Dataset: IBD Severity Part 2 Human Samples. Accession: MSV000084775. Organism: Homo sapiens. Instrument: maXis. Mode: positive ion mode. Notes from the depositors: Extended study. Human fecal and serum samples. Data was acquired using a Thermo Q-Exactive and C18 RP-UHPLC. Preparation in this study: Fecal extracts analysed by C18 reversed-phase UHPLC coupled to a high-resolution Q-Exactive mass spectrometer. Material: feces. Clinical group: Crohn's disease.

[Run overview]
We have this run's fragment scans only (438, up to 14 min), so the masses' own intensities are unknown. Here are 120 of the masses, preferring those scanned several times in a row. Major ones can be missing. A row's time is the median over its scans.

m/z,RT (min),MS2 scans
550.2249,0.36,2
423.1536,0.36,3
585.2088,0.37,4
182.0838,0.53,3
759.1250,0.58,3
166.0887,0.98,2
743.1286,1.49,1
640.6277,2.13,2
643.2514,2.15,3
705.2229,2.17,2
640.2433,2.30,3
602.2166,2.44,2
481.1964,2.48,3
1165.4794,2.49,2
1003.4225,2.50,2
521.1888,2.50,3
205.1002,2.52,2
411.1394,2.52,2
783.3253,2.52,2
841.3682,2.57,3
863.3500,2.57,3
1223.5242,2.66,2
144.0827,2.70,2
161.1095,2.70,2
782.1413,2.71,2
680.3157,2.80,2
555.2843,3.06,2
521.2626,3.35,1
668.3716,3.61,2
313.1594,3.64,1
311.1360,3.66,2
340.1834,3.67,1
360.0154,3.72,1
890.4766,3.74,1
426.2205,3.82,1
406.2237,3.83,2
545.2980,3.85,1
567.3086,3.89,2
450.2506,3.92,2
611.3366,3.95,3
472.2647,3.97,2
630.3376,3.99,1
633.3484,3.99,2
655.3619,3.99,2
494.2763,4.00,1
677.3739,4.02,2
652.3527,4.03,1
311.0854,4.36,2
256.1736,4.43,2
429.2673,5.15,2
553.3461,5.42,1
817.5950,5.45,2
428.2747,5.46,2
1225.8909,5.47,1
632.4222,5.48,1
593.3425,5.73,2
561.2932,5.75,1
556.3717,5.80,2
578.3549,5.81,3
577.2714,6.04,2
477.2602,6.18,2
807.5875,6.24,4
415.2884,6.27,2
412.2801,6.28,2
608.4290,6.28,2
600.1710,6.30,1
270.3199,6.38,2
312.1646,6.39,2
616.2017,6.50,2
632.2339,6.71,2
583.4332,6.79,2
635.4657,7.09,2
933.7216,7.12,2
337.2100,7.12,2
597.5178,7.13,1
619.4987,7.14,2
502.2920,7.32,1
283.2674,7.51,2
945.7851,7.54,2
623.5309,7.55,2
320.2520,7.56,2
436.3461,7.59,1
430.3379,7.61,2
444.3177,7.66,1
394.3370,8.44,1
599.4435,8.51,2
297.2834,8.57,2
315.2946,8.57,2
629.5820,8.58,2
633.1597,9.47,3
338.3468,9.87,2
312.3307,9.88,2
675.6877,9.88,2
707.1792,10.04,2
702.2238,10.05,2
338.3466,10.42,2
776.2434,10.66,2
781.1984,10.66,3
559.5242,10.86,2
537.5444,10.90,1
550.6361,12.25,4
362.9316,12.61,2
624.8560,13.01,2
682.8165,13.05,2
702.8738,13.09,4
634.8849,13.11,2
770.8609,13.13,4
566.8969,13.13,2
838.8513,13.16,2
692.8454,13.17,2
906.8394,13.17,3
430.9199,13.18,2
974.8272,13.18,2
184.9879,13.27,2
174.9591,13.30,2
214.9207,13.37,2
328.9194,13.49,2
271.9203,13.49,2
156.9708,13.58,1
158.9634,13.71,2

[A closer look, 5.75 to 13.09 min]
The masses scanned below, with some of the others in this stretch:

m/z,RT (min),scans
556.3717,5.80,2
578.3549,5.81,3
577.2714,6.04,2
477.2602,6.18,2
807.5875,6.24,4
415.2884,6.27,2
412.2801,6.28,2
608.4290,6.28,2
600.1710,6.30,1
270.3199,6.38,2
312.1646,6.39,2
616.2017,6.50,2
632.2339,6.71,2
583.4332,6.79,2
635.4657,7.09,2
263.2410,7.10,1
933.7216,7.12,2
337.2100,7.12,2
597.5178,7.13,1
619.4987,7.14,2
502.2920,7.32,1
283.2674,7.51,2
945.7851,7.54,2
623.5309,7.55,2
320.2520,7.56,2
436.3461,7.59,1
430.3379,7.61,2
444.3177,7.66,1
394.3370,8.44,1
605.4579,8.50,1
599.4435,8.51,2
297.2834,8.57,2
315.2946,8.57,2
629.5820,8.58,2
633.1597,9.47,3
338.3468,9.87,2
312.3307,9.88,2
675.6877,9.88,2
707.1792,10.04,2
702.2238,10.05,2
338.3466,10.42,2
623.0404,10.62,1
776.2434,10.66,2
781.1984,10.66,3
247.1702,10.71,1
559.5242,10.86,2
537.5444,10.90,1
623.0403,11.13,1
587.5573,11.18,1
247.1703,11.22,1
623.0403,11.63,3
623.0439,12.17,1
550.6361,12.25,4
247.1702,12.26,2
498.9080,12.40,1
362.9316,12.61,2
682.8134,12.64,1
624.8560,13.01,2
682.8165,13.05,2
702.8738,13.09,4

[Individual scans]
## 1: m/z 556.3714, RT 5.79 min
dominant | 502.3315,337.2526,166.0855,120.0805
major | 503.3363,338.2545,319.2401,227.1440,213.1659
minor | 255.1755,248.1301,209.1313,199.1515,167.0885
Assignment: [M+H]+ of C33H49NO6, probably Phe-CA, CC(CCC(=O)NC(Cc1ccccc1)C(=O)O)C1CCC2C3C(O)CC4CC(O)CCC4(C)C3CC(O)C12C. Confidence 0.76. Class: Steroids and steroid derivatives. A better scan would help confirm this.
Possible structures for C33H49NO6 [M+H]+ (probability): Phe-CA, CC(CCC(=O)NC(Cc1ccccc1)C(=O)O)C1CCC2C3C(O)CC4CC(O)CCC4(C)C3CC(O)C12C: 0.76; other: 0.24
Annotated peaks: 120.0805 = C8H10N+ phenylalanine immonium; 166.0855 = C9H12NO2+ (piece *NC(Cc1ccccc1)C(=O)O); 209.1313 = C16H17+; 227.1440 = C16H19O+; 255.1755 = C18H23O+; 319.2401 = C24H31+; 337.2526 = C24H33O+; 502.3315 = C33H44NO3+ (loss of 3 H2O)

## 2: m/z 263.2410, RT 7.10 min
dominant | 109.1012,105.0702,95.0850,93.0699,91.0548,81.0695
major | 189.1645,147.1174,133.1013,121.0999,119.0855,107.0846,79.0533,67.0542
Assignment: Ion formula probably C18H31O+. Possibly formed in the source. Confidence 0.79.
Annotated peaks: 67.0542 = C5H7+; 79.0533 = C6H7+; 81.0695 = C6H9+; 91.0548 = C7H7+; 93.0699 = C7H9+; 95.0850 = C7H11+; 105.0702 = C8H9+; 107.0846 = C8H11+; 109.1012 = C8H13+; 119.0855 = C9H11+; 121.0999 = C9H13+; 133.1013 = C10H13+; 147.1174 = C11H15+; 189.1645 = C14H21+ (loss of C4H10O)

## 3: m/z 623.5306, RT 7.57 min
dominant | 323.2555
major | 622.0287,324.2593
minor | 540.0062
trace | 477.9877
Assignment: Ion formula probably C36H72NaO6+. A better scan would help confirm this. Confidence 0.82.

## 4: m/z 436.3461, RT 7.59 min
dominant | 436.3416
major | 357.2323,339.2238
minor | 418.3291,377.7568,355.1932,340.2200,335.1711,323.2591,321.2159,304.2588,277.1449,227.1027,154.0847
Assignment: Composition C24H47NNaO4+; not identified further. Another ion of the same compound would help confirm this.

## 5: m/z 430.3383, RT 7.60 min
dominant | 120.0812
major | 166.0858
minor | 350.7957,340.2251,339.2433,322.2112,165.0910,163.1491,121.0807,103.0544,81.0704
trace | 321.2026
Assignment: Tentatively the lipid FA 18:1 amide of phenylalanine (C27H43NO3, [M+H]+). Confidence 0.52.
Annotated peaks: 81.0704 = C6H9+; 103.0544 = C8H7+; 120.0812 = C8H10N+; 163.1491 = C12H19+; 165.0910 = C10H13O2+; 166.0858 = C9H12NO2+

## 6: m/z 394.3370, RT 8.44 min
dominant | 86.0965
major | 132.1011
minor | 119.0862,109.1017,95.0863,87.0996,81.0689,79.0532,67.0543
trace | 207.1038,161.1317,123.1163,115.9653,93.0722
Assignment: Tentatively the lipid FA 18:2 amide of leucine (C24H43NO3, [M+H]+). Confidence 0.62.
Annotated peaks: 67.0543 = C5H7+; 79.0532 = C6H7+; 81.0689 = C6H9+; 86.0965 = C5H12N+; 95.0863 = C7H11+; 109.1017 = C8H13+; 119.0862 = C9H11+; 132.1011 = C6H14NO2+

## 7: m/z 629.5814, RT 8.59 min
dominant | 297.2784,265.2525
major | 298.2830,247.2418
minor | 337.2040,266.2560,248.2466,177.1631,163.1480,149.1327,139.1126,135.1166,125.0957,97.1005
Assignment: Composition C38H77O6+; not identified further. A better scan would help confirm this. Confidence 0.90.
Possible structures for C19H38O3 [2M+H]+ (probability): Methyl 12-hydroxyoctadecanoate, CCCCCCC(O)CCCCCCCCCCC(=O)OC: 0.14; methyl 11-hydroxyoctadecanoate, CCCCCCCC(O)CCCCCCCCCC(=O)OC: 0.10; methyl 10-hydroxyoctadecanoate, CCCCCCCCC(O)CCCCCCCCC(=O)OC: 0.09; methyl (9R)-9-hydroxyoctadecanoate, CCCCCCCCCC(O)CCCCCCCC(=O)OC: 0.04; methyl 14-hydroxyoctadecanoate, CCCCC(O)CCCCCCCCCCCCC(=O)OC: 0.03; other: 0.60
Annotated peaks: 97.1005 = C7H13+; 125.0957 = C8H13O+; 135.1166 = C10H15+; 139.1126 = C9H15O+; 149.1327 = C11H17+; 163.1480 = C12H19+; 177.1631 = C13H21+; 247.2418 = C18H31+; 265.2525 = C18H33O+; 297.2784 = C19H37O2+

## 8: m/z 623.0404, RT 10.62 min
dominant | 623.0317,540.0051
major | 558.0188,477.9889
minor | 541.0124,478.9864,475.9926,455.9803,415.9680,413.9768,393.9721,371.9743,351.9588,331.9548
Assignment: Likely inorganic or metal-containing ion. A better scan would help confirm this. Confidence 0.74.

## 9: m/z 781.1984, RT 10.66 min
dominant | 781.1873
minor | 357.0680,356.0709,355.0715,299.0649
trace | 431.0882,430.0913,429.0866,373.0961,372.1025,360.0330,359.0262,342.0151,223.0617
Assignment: Likely siloxane background ion. A better scan would help confirm this. Confidence 0.93.

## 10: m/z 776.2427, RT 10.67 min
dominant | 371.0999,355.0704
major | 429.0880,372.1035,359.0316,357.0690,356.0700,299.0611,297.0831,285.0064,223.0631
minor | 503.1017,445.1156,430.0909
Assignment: Likely siloxane background ion. Confidence 0.95.

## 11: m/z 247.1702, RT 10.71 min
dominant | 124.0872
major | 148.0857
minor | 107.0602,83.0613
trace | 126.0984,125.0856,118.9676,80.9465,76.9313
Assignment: Ion formula probably C12H19N6+. Confidence 0.74.
Annotated peaks: 83.0613 = C4H7N2+; 107.0602 = C6H7N2+; 124.0872 = C6H10N3+; 148.0857 = C8H10N3+ (loss of C4H9N3)

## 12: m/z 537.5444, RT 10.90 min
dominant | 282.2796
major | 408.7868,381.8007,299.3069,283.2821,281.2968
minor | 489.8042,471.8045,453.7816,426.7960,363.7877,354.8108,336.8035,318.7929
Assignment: Tentatively N-[2-(hexadecanoylamino)ethyl]hexadecanamide, CCCCCCCCCCCCCCCC(=O)NCCNC(=O)CCCCCCCCCCCCCCC or a related isomer (C34H68N2O2, [M+H]+). Confidence 0.64. Class: Fatty Acyls.
Annotated peaks: 281.2968 = C18H37N2+; 282.2796 = C18H36NO+; 299.3069 = C18H39N2O+

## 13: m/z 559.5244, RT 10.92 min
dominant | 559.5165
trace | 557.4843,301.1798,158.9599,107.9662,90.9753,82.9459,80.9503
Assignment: Appears at about the same time as scan 12, and the two masses fit one molecule, C34H68N2O2, as [M+H]+ there and [M+Na]+ here. So this ion is probably C34H68N2NaO2+.

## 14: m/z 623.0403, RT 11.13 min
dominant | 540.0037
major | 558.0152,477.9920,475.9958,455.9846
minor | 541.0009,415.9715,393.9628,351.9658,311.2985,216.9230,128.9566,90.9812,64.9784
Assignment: Likely inorganic or metal-containing ion. A better scan would help confirm this. Confidence 0.77.

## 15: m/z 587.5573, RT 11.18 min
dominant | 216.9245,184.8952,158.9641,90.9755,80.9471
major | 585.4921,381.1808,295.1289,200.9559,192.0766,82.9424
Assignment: Likely inorganic or metal-containing ion. A better scan would help confirm this. Confidence 0.78.

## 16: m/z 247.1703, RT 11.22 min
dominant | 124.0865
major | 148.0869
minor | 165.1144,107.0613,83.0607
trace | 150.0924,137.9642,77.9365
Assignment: Ion formula probably C12H19N6+. Confidence 0.74.
Annotated peaks: 83.0607 = C4H7N2+; 107.0613 = C6H7N2+; 124.0865 = C6H10N3+; 148.0869 = C8H10N3+ (loss of C4H9N3); 165.1144 = C8H13N4+ (loss of C4H6N2)

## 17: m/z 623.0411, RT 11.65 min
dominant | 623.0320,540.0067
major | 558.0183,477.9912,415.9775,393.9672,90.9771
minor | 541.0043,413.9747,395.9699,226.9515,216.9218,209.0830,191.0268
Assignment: Likely inorganic or metal-containing ion. A better scan would help confirm this. Confidence 0.77.

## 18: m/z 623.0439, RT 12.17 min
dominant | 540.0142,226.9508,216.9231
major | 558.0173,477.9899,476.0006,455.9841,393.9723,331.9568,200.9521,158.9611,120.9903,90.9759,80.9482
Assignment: Likely inorganic or metal-containing ion. Confidence 0.80.

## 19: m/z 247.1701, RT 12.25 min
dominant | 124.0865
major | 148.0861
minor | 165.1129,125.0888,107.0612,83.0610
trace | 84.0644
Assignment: Ion formula probably C12H19N6+. Confidence 0.74.
Annotated peaks: 83.0610 = C4H7N2+; 107.0612 = C6H7N2+; 124.0865 = C6H10N3+; 148.0861 = C8H10N3+ (loss of C4H9N3); 165.1129 = C8H13N4+ (loss of C4H6N2)

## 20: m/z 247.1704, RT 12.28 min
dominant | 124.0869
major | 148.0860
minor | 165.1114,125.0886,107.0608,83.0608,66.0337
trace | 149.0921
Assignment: Ion formula probably C12H19N6+. Confidence 0.74.
Annotated peaks: 66.0337 = C4H4N+; 83.0608 = C4H7N2+; 107.0608 = C6H7N2+; 124.0869 = C6H10N3+; 148.0860 = C8H10N3+ (loss of C4H9N3); 165.1114 = C8H13N4+ (loss of C4H6N2)

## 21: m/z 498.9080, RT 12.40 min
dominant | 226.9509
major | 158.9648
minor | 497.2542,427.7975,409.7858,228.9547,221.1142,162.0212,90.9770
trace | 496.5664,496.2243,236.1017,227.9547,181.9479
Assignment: Likely inorganic or metal-containing ion. Confidence 0.80.

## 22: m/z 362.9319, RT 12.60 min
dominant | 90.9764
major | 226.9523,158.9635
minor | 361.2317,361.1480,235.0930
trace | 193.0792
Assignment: Likely salt cluster ion: C2H9O10SNa6+. Confidence 0.97.

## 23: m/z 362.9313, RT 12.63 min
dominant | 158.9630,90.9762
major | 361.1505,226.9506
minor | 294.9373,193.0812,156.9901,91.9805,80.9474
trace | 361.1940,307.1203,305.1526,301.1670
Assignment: Likely inorganic or metal-containing ion. Confidence 0.80.

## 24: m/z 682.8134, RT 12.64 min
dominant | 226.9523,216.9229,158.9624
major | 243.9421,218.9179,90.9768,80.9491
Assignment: Likely inorganic or metal-containing ion. Confidence 0.80.

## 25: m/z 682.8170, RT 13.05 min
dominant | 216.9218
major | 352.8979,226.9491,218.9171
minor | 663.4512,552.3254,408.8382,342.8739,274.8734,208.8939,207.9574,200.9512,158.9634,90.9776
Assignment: Likely inorganic or metal-containing ion. Confidence 0.80.

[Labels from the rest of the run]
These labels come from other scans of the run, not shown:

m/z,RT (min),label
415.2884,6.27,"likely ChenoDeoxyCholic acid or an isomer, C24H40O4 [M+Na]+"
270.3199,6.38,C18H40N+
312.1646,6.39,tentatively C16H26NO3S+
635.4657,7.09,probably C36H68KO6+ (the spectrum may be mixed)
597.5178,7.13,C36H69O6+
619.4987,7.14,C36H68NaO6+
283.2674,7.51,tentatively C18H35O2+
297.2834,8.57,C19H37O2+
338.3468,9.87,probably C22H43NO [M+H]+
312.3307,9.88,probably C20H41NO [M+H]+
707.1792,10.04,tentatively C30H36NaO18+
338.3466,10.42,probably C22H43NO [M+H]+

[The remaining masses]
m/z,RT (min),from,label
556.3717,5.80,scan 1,"likely Phe-CA, C33H49NO6 [M+H]+"
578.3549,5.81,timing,probably [M+Na]+ of the molecule that gives 556.3717 (likely Phe-CA)
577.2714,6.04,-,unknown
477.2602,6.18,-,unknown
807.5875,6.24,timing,probably [2M+Na]+ of the molecule that gives 415.2884 (likely ChenoDeoxyCholic acid or an isomer)
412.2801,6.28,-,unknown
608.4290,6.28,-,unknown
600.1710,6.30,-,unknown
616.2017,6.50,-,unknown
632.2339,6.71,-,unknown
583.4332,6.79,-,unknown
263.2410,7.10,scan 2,tentatively C18H31O+
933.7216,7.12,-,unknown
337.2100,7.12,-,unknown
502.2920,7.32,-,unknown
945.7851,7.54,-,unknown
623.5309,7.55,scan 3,tentatively C36H72NaO6+
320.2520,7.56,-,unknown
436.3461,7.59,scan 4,probably C24H47NNaO4+
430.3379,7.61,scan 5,"tentatively FA 18:1 amide of phenylalanine, C27H43NO3 [M+H]+"
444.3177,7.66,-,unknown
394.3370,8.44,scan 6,"tentatively FA 18:2 amide of leucine, C24H43NO3 [M+H]+"
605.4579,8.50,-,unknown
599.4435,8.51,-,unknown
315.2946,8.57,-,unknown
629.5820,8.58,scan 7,probably C38H77O6+
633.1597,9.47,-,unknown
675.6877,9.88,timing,probably [2M+H]+ of the molecule that gives 338.3468 (C22H43NO)
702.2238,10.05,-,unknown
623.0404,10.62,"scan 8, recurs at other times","probably an inorganic or metal-containing ion (perhaps background, or a peak's tail)"
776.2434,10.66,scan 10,probably a siloxane background ion
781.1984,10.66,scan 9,probably a siloxane background ion
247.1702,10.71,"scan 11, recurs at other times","tentatively C12H19N6+ (perhaps background, or a peak's tail)"
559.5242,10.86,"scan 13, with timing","probably [M+Na]+ of the molecule that gives 537.5444 (tentatively N-[2-(hexadecanoylamino)ethyl]hexadecanamide or an isomer), usually a lab contaminant"
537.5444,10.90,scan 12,"tentatively N-[2-(hexadecanoylamino)ethyl]hexadecanamide or an isomer, C34H68N2O2 [M+H]+, usually a lab contaminant"
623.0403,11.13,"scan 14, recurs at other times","probably an inorganic or metal-containing ion (perhaps background, or a peak's tail)"
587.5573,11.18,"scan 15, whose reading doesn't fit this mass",unknown
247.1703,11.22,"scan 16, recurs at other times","tentatively C12H19N6+ (perhaps background, or a peak's tail)"
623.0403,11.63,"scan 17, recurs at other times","probably an inorganic or metal-containing ion (perhaps background, or a peak's tail)"
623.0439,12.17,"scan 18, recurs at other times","probably an inorganic or metal-containing ion (perhaps background, or a peak's tail)"
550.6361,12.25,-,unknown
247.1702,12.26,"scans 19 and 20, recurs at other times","tentatively C12H19N6+ (perhaps background, or a peak's tail)"
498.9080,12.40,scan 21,probably an inorganic or metal-containing ion
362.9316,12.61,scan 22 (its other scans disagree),probably a salt cluster ion
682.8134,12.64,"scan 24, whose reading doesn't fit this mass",unknown
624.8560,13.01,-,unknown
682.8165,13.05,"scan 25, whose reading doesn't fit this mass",unknown
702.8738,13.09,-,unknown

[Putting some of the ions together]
- At 5.80 min, 2 masses probably come from one molecule, likely Phe-CA (C33H49NO6): 556.3717 [M+H]+ and 578.3549 [M+Na]+.
- At 6.27 min, 2 masses probably come from one molecule, likely ChenoDeoxyCholic acid or an isomer (C24H40O4): 415.2884 [M+Na]+ and 807.5875 [2M+Na]+.
- At 9.87 min, 2 masses probably come from one molecule, C22H43NO: 338.3468 [M+H]+ and 675.6877 [2M+H]+.
- At 10.90 min, 2 masses probably come from one molecule, tentatively N-[2-(hexadecanoylamino)ethyl]hexadecanamide or an isomer (C34H68N2O2), usually a lab contaminant: 537.5444 [M+H]+ and 559.5242 [M+Na]+.